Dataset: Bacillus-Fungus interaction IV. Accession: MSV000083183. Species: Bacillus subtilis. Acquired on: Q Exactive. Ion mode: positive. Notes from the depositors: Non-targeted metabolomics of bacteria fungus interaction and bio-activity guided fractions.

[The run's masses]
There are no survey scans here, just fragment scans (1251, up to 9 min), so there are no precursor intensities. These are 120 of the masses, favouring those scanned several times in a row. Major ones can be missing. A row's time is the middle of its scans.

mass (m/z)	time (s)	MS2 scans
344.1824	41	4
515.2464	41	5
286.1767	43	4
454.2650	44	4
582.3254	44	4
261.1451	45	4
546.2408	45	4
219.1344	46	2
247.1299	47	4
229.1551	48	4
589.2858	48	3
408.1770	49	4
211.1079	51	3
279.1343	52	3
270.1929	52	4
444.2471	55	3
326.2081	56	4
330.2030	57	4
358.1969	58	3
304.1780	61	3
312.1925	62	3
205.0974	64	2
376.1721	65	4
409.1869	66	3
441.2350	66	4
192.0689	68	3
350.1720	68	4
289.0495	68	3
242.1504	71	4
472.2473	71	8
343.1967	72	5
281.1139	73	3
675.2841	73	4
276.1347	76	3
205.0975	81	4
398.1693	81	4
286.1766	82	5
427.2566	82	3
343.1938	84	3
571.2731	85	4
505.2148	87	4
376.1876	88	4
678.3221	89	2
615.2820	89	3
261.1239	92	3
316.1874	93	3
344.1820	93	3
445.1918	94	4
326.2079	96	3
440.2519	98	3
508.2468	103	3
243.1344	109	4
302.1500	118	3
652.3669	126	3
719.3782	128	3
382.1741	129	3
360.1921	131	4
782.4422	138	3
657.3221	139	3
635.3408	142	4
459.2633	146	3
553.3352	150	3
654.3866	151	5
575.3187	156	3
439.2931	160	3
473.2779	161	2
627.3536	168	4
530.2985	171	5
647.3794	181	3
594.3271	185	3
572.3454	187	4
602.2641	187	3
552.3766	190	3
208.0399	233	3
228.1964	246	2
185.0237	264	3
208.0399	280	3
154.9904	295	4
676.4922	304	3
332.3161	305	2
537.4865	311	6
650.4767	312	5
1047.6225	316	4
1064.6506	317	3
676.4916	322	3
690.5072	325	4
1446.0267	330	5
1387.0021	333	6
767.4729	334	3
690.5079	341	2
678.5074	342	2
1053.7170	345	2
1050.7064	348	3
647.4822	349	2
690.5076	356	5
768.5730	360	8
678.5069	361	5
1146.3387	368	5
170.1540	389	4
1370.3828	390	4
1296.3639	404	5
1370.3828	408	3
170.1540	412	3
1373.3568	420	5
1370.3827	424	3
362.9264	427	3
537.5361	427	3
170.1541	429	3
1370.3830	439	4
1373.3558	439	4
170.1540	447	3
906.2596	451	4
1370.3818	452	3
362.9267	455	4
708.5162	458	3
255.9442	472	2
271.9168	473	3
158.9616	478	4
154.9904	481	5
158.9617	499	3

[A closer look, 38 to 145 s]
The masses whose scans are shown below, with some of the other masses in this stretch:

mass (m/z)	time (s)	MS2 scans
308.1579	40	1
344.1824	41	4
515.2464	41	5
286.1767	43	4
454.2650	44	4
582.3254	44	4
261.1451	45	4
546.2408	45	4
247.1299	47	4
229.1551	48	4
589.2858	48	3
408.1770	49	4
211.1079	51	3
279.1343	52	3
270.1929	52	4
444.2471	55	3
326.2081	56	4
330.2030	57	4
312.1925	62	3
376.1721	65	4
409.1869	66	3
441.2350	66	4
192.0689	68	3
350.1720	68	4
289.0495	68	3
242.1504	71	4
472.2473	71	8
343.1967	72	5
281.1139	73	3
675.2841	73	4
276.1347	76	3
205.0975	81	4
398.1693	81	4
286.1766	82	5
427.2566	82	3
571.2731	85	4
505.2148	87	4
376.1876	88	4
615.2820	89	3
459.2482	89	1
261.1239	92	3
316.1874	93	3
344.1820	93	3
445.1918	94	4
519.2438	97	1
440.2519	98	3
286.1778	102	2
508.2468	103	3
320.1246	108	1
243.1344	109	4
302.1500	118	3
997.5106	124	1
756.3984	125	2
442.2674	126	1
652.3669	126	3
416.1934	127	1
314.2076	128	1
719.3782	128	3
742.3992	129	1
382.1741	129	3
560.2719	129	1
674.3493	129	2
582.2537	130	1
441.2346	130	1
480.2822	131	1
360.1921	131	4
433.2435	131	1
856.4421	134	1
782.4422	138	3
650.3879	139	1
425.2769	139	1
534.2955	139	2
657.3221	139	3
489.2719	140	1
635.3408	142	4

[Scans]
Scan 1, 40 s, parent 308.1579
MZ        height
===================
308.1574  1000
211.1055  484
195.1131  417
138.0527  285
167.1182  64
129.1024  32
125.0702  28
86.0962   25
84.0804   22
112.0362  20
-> C13H23N3NaO4+; most likely C13H23N3O4 as [M+Na]+. No structure assigned. (p = 0.78).
Candidates for C13H23N3O4 [M+Na]+, with the chance of each:
- Ala-Val-Pro, CC(N)C(=O)NC(C(=O)N1CCCC1C(=O)O)C(C)C 0.49
- something else 0.51
Peaks:
- 84.0804 = C5H10N+
- 86.0962 = C5H12N+
- 112.0362 = C3H7NNaO2+
- 125.0702 = C6H9N2O+
- 129.1024 = C6H13N2O+
- 138.0527 = C5H9NNaO2+
- 167.1182 = C9H15N2O+
- 195.1131 = C10H15N2O2+
- 211.1055 = C8H16N2NaO3+ (C5H7NO lost)
- 308.1574 = C13H23N3NaO4+ (precursor)

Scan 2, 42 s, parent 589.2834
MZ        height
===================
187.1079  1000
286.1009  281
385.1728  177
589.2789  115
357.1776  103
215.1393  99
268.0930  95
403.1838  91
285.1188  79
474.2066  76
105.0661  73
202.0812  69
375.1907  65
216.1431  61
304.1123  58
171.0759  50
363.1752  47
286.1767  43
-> C24H41N6O11+; most likely C24H40N6O11 as [M+H]+. No structure assigned. (p = 0.87). Likely class: Carboxylic acids and derivatives. A better scan would help confirm this.
Peaks:
- 105.0661 = C3H9N2O2+
- 171.0759 = C7H11N2O3+
- 187.1079 = C8H15N2O3+
- 215.1393 = C10H19N2O3+
- 268.0930 = C11H14N3O5+
- 286.1767 = C13H24N3O4+
- 385.1728 = C16H25N4O7+
- 403.1838 = C16H27N4O8+
- 589.2789 = C24H41N6O11+ (precursor)

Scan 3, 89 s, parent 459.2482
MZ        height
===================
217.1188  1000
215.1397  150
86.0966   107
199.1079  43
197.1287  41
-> By mass alone: 86.0966 C5H12N+. Candidate ion formulas, none certain: C25H35N2O6+, score 0.10. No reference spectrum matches.

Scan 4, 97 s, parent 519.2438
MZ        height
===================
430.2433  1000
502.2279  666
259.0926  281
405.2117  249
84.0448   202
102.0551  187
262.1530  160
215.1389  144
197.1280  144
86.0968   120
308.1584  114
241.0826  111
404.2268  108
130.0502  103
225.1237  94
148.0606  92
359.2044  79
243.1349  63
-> By mass alone: 130.0502 C5H8NO3+, 102.0551 C4H8NO2+, 86.0968 C5H12N+, 84.0448 C4H6NO+. Commonly read as 84.0448 (glutamate or glutamine fragment), though other structures fit. No formula scored well. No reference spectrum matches.

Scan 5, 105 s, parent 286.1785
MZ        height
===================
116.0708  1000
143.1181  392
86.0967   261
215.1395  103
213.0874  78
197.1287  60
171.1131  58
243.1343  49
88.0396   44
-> By mass alone: 116.0708 C5H10NO2+, 86.0967 C5H12N+. Commonly read as 86.0967 (leucine or isoleucine immonium), though other structures fit. No formula scored well. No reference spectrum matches.

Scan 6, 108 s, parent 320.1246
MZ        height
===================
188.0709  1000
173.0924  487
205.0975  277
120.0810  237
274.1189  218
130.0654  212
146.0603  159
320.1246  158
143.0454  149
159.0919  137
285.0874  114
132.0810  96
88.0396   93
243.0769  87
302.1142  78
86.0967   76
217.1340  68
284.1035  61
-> C15H18N3O5+; most likely C15H17N3O5 as [M+H]+. No structure assigned. (p = 0.99). Likely class: Carboxylic acids and derivatives.
Candidates for C15H17N3O5 [M+H]+, with the chance of each:
- aspartyltryptophan, NC(CC(=O)O)C(=O)NC(Cc1c[nH]c2ccccc12)C(=O)O 0.48
- NC(CC(=O)NC(Cc1c[nH]c2ccccc12)C(=O)O)C(=O)O 0.03
- something else 0.49
Peaks:
- 86.0967 = C5H12N+
- 88.0396 = C3H6NO2+
- 120.0810 = C8H10N+
- 130.0654 = C9H8N+
- 132.0810 = C9H10N+
- 143.0454 = C5H7N2O3+
- 146.0603 = C9H8NO+
- 159.0919 = C10H11N2+
- 173.0924 = C7H13N2O3+
- 188.0709 = C11H10NO2+
- 205.0975 = C11H13N2O2+
- 217.1340 = C13H17N2O+
- 243.0769 = C13H11N2O3+ (C2H7NO2 lost)
- 274.1189 = C14H16N3O3+ (CH2O2 lost)
- 284.1035 = C15H14N3O3+ (2 H2O lost)
- 285.0874 = C15H13N2O4+ (H2O + NH3 lost)
- 302.1142 = C15H16N3O4+ (H2O lost)
- 320.1246 = C15H18N3O5+ (precursor)

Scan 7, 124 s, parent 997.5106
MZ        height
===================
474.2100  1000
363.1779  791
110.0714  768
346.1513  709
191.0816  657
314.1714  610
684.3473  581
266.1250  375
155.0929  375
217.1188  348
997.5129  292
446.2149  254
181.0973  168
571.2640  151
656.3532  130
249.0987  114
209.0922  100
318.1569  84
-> C46H69N12O13+; most likely C46H68N12O13 as [M+H]+. No structure assigned. (p = 0.73).
Peaks:
- 110.0714 = C5H8N3+
- 155.0929 = C6H11N4O+
- 181.0973 = C9H13N2O2+
- 191.0816 = C10H11N2O2+
- 209.0922 = C10H13N2O3+
- 217.1188 = C9H17N2O4+
- 249.0987 = C11H13N4O3+
- 266.1250 = C11H16N5O3+
- 318.1569 = C15H20N5O3+
- 997.5129 = C46H69N12O13+ (precursor)

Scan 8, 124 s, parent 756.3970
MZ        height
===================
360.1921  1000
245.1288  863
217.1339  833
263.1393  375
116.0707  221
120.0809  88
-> By mass alone: 120.0809 C8H10N+, 116.0707 C5H10NO2+. No formula scored well. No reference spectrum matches.

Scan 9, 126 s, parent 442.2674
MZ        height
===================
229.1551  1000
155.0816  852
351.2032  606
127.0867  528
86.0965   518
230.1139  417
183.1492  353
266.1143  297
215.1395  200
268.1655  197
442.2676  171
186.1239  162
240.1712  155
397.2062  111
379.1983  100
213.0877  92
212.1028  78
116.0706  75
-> C20H36N5O6+; most likely C20H35N5O6 as [M+H]+. No structure assigned. A better scan would help confirm this. (p = 0.71).
Peaks:
- 86.0965 = C5H12N+
- 116.0706 = C5H10NO2+
- 127.0867 = C6H11N2O+
- 155.0816 = C7H11N2O2+
- 183.1492 = C10H19N2O+
- 186.1239 = C8H16N3O2+
- 212.1028 = C9H14N3O3+
- 213.0877 = C9H13N2O4+
- 215.1395 = C10H19N2O3+
- 229.1551 = C11H21N2O3+
- 230.1139 = C9H16N3O4+
- 240.1712 = C12H22N3O2+
- 266.1143 = C12H16N3O4+
- 268.1655 = C13H22N3O3+
- 351.2032 = C17H27N4O4+ (C3H9NO2 lost)
- 379.1983 = C18H27N4O5+
- 442.2676 = C20H36N5O6+ (precursor)

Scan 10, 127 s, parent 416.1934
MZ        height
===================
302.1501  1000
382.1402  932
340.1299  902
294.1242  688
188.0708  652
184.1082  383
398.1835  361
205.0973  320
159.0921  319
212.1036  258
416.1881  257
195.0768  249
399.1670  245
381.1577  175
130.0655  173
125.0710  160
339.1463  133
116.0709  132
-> [M+H]+ of C20H25N5O5; probably NC(=O)CC(N)C(=O)N1CCCC1C(=O)NC(Cc1c[nH]c2ccccc12)C(=O)O or a near isomer. (p = 0.75). Likely class: Carboxylic acids and derivatives.
Peaks:
- 116.0709 = C5H10NO2+
- 125.0710 = C6H9N2O+
- 130.0655 = C9H8N+
- 159.0921 = C10H11N2+
- 184.1082 = C8H14N3O2+
- 188.0708 = C11H10NO2+
- 195.0768 = C9H11N2O3+
- 205.0973 = C11H13N2O2+
- 212.1036 = C9H14N3O3+
- 294.1242 = C17H16N3O2+
- 302.1501 = C16H20N3O3+
- 339.1463 = C18H19N4O3+ (C2H7NO2 lost)
- 340.1299 = C18H18N3O4+ (C2H8N2O lost)
- 381.1577 = C20H21N4O4+ (H2O + NH3 lost)
- 398.1835 = C20H24N5O4+ (H2O lost)
- 399.1670 = C20H23N4O5+ (NH3 lost)

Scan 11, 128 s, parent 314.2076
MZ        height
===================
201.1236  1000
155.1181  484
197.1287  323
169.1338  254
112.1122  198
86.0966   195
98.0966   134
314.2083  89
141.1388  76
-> C15H28N3O4+; most likely C15H27N3O4 as [M+H]+. No structure assigned. (p = 0.70).
Peaks:
- 86.0966 = C5H12N+
- 98.0966 = C6H12N+
- 112.1122 = C7H14N+
- 141.1388 = C8H17N2+
- 155.1181 = C8H15N2O+
- 169.1338 = C9H17N2O+
- 197.1287 = C10H17N2O2+
- 201.1236 = C9H17N2O3+
- 314.2083 = C15H28N3O4+ (precursor)

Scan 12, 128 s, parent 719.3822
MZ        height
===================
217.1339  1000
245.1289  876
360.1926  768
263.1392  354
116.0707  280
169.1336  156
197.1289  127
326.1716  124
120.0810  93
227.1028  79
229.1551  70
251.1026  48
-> Possibly a dimer of the ion at 360.1926. By mass alone: 120.0810 C8H10N+, 116.0707 C5H10NO2+. No formula scored well. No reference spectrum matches.

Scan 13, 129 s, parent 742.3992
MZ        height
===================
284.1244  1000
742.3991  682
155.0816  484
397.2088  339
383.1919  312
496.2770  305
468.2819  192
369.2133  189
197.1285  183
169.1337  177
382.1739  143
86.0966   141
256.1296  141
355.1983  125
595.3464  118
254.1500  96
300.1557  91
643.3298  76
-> Tentatively CCC(C)C(NC(=O)C(CCC(=O)O)NC(=O)CNC(=O)C1CCCN1C(=O)C(N)C(C)C)C(=O)NC(C(=O)NC(CCC(=O)O)C(=O)O)C(C)C or a related isomer (C33H55N7O12, [M+H]+). (p = 0.55).
Peaks:
- 86.0966 = C5H12N+
- 155.0816 = C7H11N2O2+
- 169.1337 = C9H17N2O+
- 197.1285 = C10H17N2O2+
- 254.1500 = C12H20N3O3+
- 256.1296 = C11H18N3O4+
- 284.1244 = C12H18N3O5+
- 643.3298 = C28H47N6O11+ (C5H9NO lost)
- 742.3991 = C33H56N7O12+ (precursor)

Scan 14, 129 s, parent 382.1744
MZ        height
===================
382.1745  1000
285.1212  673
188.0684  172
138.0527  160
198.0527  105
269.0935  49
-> [M+Na]+ of C19H25N3O4; probably Pro-Phe-Pro, O=C(NC(Cc1ccccc1)C(=O)N1CCCC1C(=O)O)C1CCCN1 or a near isomer. (p = 0.72). Likely class: Polypeptides.
Peaks:
- 138.0527 = C5H9NNaO2+
- 188.0684 = C9H11NNaO2+
- 198.0527 = C10H9NNaO2+
- 285.1212 = C14H18N2NaO3+ (C5H7NO lost)
- 382.1745 = C19H25N3NaO4+ (precursor)

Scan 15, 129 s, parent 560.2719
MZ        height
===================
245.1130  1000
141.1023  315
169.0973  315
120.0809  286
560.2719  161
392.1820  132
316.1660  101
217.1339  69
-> [M+H]+ of C27H37N5O8; probably CC(N)C(=O)N1CCCC1C(=O)NC(Cc1ccccc1)C(=O)N1CCCC1C(=O)NC(CCC(=O)O)C(=O)O or a near isomer. (p = 0.77). Likely class: Polypeptides.
Peaks:
- 120.0809 = C8H10N+
- 141.1023 = C7H13N2O+
- 169.0973 = C8H13N2O2+
- 217.1339 = C13H17N2O+
- 245.1130 = C10H17N2O5+
- 316.1660 = C17H22N3O3+
- 392.1820 = C19H26N3O6+
- 560.2719 = C27H38N5O8+ (precursor)

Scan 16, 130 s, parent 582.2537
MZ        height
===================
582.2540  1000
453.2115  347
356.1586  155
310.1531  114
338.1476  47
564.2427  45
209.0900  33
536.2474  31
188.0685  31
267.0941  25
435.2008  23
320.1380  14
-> Appears at about the same time as scan 15, and the two masses fit one molecule, C27H37N5O8, as [M+H]+ there and [M+Na]+ here. [M+Na]+ of C27H37N5O8; probably CC(N)C(=O)N1CCCC1C(=O)NC(Cc1ccccc1)C(=O)N1CCCC1C(=O)NC(CCC(=O)O)C(=O)O or a near isomer. (p = 0.74).
Peaks:
- 188.0685 = C9H11NNaO2+
- 209.0900 = C8H14N2NaO3+
- 267.0941 = C7H15N4O7+
- 310.1531 = C16H21N3NaO2+
- 320.1380 = C17H19N3NaO2+
- 356.1586 = C17H23N3NaO4+
- 453.2115 = C22H30N4NaO5+
- 536.2474 = C26H35N5NaO6+ (CH2O2 lost)
- 564.2427 = C27H35N5NaO7+ (H2O lost)
- 582.2540 = C27H37N5NaO8+ (precursor)

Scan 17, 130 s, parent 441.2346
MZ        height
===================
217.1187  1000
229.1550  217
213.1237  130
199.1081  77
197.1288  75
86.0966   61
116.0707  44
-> Tentative composition C20H33N4O7+. This ion alone may not settle the call. (p = 0.81).
Peaks:
- 86.0966 = C5H12N+
- 116.0707 = C5H10NO2+
- 197.1288 = C10H17N2O2+
- 199.1081 = C9H15N2O3+
- 213.1237 = C10H17N2O3+
- 217.1187 = C9H17N2O4+
- 229.1550 = C11H21N2O3+

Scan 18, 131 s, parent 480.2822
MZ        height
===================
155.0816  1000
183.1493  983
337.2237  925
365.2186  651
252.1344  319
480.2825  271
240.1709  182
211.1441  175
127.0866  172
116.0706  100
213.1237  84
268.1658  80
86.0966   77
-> Tentatively CCC(C)C(NC(=O)C1CCCN1C(=O)CNC(=O)C1CCCN1)C(=O)N1CCCC1C(=O)O or a related isomer (C23H37N5O6, [M+H]+). (p = 0.57). Likely class: Polypeptides.
Peaks:
- 86.0966 = C5H12N+
- 116.0706 = C5H10NO2+
- 127.0866 = C6H11N2O+
- 155.0816 = C7H11N2O2+
- 183.1493 = C10H19N2O+
- 211.1441 = C11H19N2O2+
- 213.1237 = C10H17N2O3+
- 240.1709 = C12H22N3O2+
- 252.1344 = C12H18N3O3+
- 268.1658 = C13H22N3O3+
- 337.2237 = C17H29N4O3+
- 365.2186 = C18H29N4O4+
- 480.2825 = C23H38N5O6+ (precursor)

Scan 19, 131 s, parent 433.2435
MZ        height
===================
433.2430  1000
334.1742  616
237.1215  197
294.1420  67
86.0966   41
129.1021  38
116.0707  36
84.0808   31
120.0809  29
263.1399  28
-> C20H34N4NaO5+; most likely C20H34N4O5 as [M+Na]+. No structure assigned. (p = 0.88).
Peaks:
- 84.0808 = C5H10N+
- 86.0966 = C5H12N+
- 116.0707 = C5H10NO2+
- 120.0809 = C8H10N+
- 129.1021 = C6H13N2O+
- 237.1215 = C10H18N2NaO3+
- 294.1420 = C12H21N3NaO4+
- 334.1742 = C15H25N3NaO4+ (C5H9NO lost)
- 433.2430 = C20H34N4NaO5+ (precursor)

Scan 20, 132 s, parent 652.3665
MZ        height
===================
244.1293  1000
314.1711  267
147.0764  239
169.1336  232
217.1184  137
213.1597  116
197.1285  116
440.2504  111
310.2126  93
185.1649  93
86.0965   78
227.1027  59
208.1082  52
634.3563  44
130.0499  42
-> C30H50N7O9+; most likely C30H49N7O9 as [M+H]+. No structure assigned. (p = 0.90).
Peaks:
- 86.0965 = C5H12N+
- 130.0499 = C5H8NO3+
- 147.0764 = C5H11N2O3+
- 169.1336 = C9H17N2O+
- 185.1649 = C10H21N2O+
- 197.1285 = C10H17N2O2+
- 208.1082 = C10H14N3O2+
- 213.1597 = C11H21N2O2+
- 217.1184 = C9H17N2O4+
- 227.1027 = C10H15N2O4+
- 244.1293 = C10H18N3O4+
- 310.2126 = C16H28N3O3+
- 314.1711 = C14H24N3O5+
- 440.2504 = C20H34N5O6+
- 634.3563 = C30H48N7O8+ (H2O lost)

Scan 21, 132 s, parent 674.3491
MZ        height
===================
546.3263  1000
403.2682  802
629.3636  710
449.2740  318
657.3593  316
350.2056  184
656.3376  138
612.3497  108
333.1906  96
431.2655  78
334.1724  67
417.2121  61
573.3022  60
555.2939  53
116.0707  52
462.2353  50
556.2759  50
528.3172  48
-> Appears at about the same time as scan 20, and the two masses fit one molecule, C30H49N7O9, as [M+H]+ there and [M+Na]+ here. Without that clue: Ion formula C32H48N7O9+; adduct and structure open.

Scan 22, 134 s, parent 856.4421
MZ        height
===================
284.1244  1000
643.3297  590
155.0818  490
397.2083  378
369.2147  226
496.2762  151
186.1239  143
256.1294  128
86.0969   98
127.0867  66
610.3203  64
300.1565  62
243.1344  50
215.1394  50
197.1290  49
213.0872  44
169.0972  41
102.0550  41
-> C37H62N9O14+; most likely C37H61N9O14 as [M+H]+. No structure assigned. (p = 0.81). Likely class: Carboxylic acids and derivatives.
Peaks:
- 86.0969 = C5H12N+
- 102.0550 = C4H8NO2+
- 127.0867 = C6H11N2O+
- 155.0818 = C7H11N2O2+
- 169.0972 = C8H13N2O2+
- 186.1239 = C8H16N3O2+
- 197.1290 = C10H17N2O2+
- 213.0872 = C9H13N2O4+
- 215.1394 = C10H19N2O3+
- 243.1344 = C11H19N2O4+
- 256.1294 = C11H18N3O4+
- 284.1244 = C12H18N3O5+
- 643.3297 = C28H47N6O11+

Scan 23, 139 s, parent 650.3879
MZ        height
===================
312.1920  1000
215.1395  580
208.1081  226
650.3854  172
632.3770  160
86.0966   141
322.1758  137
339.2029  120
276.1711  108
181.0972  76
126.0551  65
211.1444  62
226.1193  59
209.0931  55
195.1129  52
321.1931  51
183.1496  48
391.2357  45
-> Losses from the precursor: H2O to 632.3770. By mass alone: 126.0551 C6H8NO2+, 86.0966 C5H12N+. No formula scored well. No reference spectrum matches.

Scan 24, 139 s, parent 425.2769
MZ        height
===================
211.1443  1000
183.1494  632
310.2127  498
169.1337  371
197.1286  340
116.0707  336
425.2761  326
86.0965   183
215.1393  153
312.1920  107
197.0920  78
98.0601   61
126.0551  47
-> C21H37N4O5+; most likely C21H36N4O5 as [M+H]+. No structure assigned. A better scan would help confirm this. (p = 0.87).
Candidates for C21H36N4O5 [M+H]+, with the chance of each:
- CC(C)CC(N)C(=O)N1CCCC1C(=O)NC(C(=O)N1CCCC1C(=O)O)C(C)C (in silico) 0.12
- CCC(C)C(N)C(=O)N1CCCC1C(=O)NC(C(=O)N1CCCC1C(=O)O)C(C)C (in silico) 0.03
- something else 0.85
Peaks:
- 86.0965 = C5H12N+
- 98.0601 = C5H8NO+
- 116.0707 = C5H10NO2+
- 126.0551 = C6H8NO2+
- 169.1337 = C9H17N2O+
- 183.1494 = C10H19N2O+
- 197.0920 = C9H13N2O3+
- 197.1286 = C10H17N2O2+
- 211.1443 = C11H19N2O2+
- 215.1393 = C10H19N2O3+
- 310.2127 = C16H28N3O3+
- 312.1920 = C15H26N3O4+
- 425.2761 = C21H37N4O5+ (precursor)

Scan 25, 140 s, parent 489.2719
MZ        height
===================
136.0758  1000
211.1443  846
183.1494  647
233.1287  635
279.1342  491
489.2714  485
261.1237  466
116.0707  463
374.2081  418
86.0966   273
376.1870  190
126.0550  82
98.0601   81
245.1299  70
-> Tentatively CC(C)CC(N)C(=O)N1CCCC1C(=O)NC(Cc1ccc(O)cc1)C(=O)N1CCCC1C(=O)O or a related isomer (C25H36N4O6, [M+H]+). (p = 0.52). Likely class: Polypeptides.
Candidates for C25H36N4O6 [M+H]+, with the chance of each:
- CC(C)CC(N)C(=O)N1CCCC1C(=O)NC(Cc1ccc(O)cc1)C(=O)N1CCCC1C(=O)O 0.34
- CCC(C)C(N)C(=O)N1CCCC1C(=O)NC(Cc1ccc(O)cc1)C(=O)N1CCCC1C(=O)O (in silico) 0.06
- something else 0.60
Peaks:
- 86.0966 = C5H12N+
- 98.0601 = C5H8NO+
- 116.0707 = C5H10NO2+
- 126.0550 = C6H8NO2+
- 136.0758 = C8H10NO+
- 183.1494 = C10H19N2O+
- 211.1443 = C11H19N2O2+
- 233.1287 = C13H17N2O2+
- 245.1299 = C14H17N2O2+
- 261.1237 = C14H17N2O3+
- 279.1342 = C14H19N2O4+
- 374.2081 = C20H28N3O4+
- 376.1870 = C19H26N3O5+
- 489.2714 = C25H37N4O6+ (precursor)

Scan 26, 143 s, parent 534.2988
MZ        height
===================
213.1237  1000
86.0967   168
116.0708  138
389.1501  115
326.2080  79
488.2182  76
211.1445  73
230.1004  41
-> By mass alone: 116.0708 C5H10NO2+, 86.0967 C5H12N+. No formula scored well. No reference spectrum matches.

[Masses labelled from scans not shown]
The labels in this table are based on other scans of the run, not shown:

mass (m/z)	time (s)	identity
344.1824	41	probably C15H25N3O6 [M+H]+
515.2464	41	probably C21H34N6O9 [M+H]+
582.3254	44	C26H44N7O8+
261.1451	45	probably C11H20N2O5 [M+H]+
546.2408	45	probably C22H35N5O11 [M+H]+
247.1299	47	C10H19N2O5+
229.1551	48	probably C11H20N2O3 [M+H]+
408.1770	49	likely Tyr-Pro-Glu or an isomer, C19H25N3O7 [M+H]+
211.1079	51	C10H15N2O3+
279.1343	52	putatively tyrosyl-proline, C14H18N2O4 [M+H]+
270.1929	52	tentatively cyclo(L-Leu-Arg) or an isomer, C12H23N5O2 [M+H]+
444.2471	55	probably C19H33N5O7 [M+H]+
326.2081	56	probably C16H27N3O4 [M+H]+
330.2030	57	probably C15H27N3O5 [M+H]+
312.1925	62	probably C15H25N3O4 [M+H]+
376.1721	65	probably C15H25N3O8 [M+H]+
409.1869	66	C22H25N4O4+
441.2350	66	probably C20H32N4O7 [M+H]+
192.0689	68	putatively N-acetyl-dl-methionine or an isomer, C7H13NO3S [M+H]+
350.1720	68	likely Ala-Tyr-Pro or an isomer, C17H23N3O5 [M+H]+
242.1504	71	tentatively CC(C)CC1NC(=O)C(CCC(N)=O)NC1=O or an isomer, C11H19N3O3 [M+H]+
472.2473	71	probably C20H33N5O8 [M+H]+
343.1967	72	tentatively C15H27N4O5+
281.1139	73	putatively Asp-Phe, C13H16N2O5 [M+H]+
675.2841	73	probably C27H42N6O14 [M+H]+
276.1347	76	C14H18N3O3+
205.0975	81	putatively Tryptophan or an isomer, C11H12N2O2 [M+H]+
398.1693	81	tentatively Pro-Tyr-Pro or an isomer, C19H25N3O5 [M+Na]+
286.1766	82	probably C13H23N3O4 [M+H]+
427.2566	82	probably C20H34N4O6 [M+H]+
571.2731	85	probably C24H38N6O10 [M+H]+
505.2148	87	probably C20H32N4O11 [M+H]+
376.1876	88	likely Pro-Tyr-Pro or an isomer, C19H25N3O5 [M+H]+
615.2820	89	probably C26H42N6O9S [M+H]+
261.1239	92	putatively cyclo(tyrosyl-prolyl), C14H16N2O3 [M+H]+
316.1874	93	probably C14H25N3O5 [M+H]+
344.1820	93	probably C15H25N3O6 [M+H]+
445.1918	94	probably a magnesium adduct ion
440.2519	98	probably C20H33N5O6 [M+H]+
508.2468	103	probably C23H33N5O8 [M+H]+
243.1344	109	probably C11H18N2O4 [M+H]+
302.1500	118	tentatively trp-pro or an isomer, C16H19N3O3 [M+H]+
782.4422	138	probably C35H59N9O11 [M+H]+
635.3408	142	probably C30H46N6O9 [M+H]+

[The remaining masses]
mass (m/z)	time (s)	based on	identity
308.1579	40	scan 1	probably C13H23N3O4 [M+Na]+
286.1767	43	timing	probably [M+H]+ of the molecule that gives 308.1579 (C13H23N3O4)
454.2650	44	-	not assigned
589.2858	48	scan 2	probably C24H40N6O11 [M+H]+
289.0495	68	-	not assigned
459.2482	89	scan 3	not assigned
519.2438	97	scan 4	not assigned
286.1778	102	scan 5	not assigned
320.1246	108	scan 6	probably C15H17N3O5 [M+H]+
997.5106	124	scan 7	probably C46H68N12O13 [M+H]+
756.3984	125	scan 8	not assigned
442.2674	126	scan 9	probably C20H35N5O6 [M+H]+
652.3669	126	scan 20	probably C30H49N7O9 [M+H]+
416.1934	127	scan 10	likely NC(=O)CC(N)C(=O)N1CCCC1C(=O)NC(Cc1c[nH]c2ccccc12)C(=O)O or an isomer, C20H25N5O5 [M+H]+
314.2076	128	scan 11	probably C15H27N3O4 [M+H]+
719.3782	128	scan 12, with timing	probably [2M+H]+ of the molecule that gives 382.1741 (likely Pro-Phe-Pro or an isomer)
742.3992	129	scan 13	tentatively CCC(C)C(NC(=O)C(CCC(=O)O)NC(=O)CNC(=O)C1CCCN1C(=O)C(N)C(C)C)C(=O)NC(C(=O)NC(CCC(=O)O)C(=O)O)C(C)C or an isomer, C33H55N7O12 [M+H]+
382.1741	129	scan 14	likely Pro-Phe-Pro or an isomer, C19H25N3O4 [M+Na]+
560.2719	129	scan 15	likely CC(N)C(=O)N1CCCC1C(=O)NC(Cc1ccccc1)C(=O)N1CCCC1C(=O)NC(CCC(=O)O)C(=O)O or an isomer, C27H37N5O8 [M+H]+
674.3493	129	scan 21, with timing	probably C32H48N7O9+, though it may just be [M+Na]+ of the molecule that gives 652.3669 (C30H49N7O9)
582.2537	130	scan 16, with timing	probably [M+Na]+ of the molecule that gives 560.2719 (C27H37N5O8)
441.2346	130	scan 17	tentatively C20H33N4O7+
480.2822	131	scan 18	tentatively CCC(C)C(NC(=O)C1CCCN1C(=O)CNC(=O)C1CCCN1)C(=O)N1CCCC1C(=O)O or an isomer, C23H37N5O6 [M+H]+
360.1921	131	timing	probably [M+H]+ of the molecule that gives 382.1741 (likely Pro-Phe-Pro or an isomer)
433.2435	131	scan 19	probably C20H34N4O5 [M+Na]+
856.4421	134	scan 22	probably C37H61N9O14 [M+H]+
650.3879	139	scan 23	not assigned
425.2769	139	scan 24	probably C21H36N4O5 [M+H]+
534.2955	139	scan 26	not assigned
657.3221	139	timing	probably [M+Na]+ of the molecule that gives 635.3408 (C30H46N6O9)
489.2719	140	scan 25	tentatively CC(C)CC(N)C(=O)N1CCCC1C(=O)NC(Cc1ccc(O)cc1)C(=O)N1CCCC1C(=O)O or an isomer, C25H36N4O6 [M+H]+

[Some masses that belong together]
- At 40 s, 2 masses probably come from one molecule, C13H23N3O4: 308.1579 [M+Na]+ and 286.1767 [M+H]+.
- At 129 s, 3 masses probably come from one molecule, likely Pro-Phe-Pro or an isomer (C19H25N3O4): 382.1741 [M+Na]+, 360.1921 [M+H]+ and 719.3782 [2M+H]+.
- At 129 s, 2 masses probably come from one molecule, likely CC(N)C(=O)N1CCCC1C(=O)NC(Cc1ccccc1)C(=O)N1CCCC1C(=O)NC(CCC(=O)O)C(=O)O or an isomer (C27H37N5O8): 560.2719 [M+H]+ and 582.2537 [M+Na]+.
- At 142 s, 2 masses probably come from one molecule, C30H46N6O9: 635.3408 [M+H]+ and 657.3221 [M+Na]+.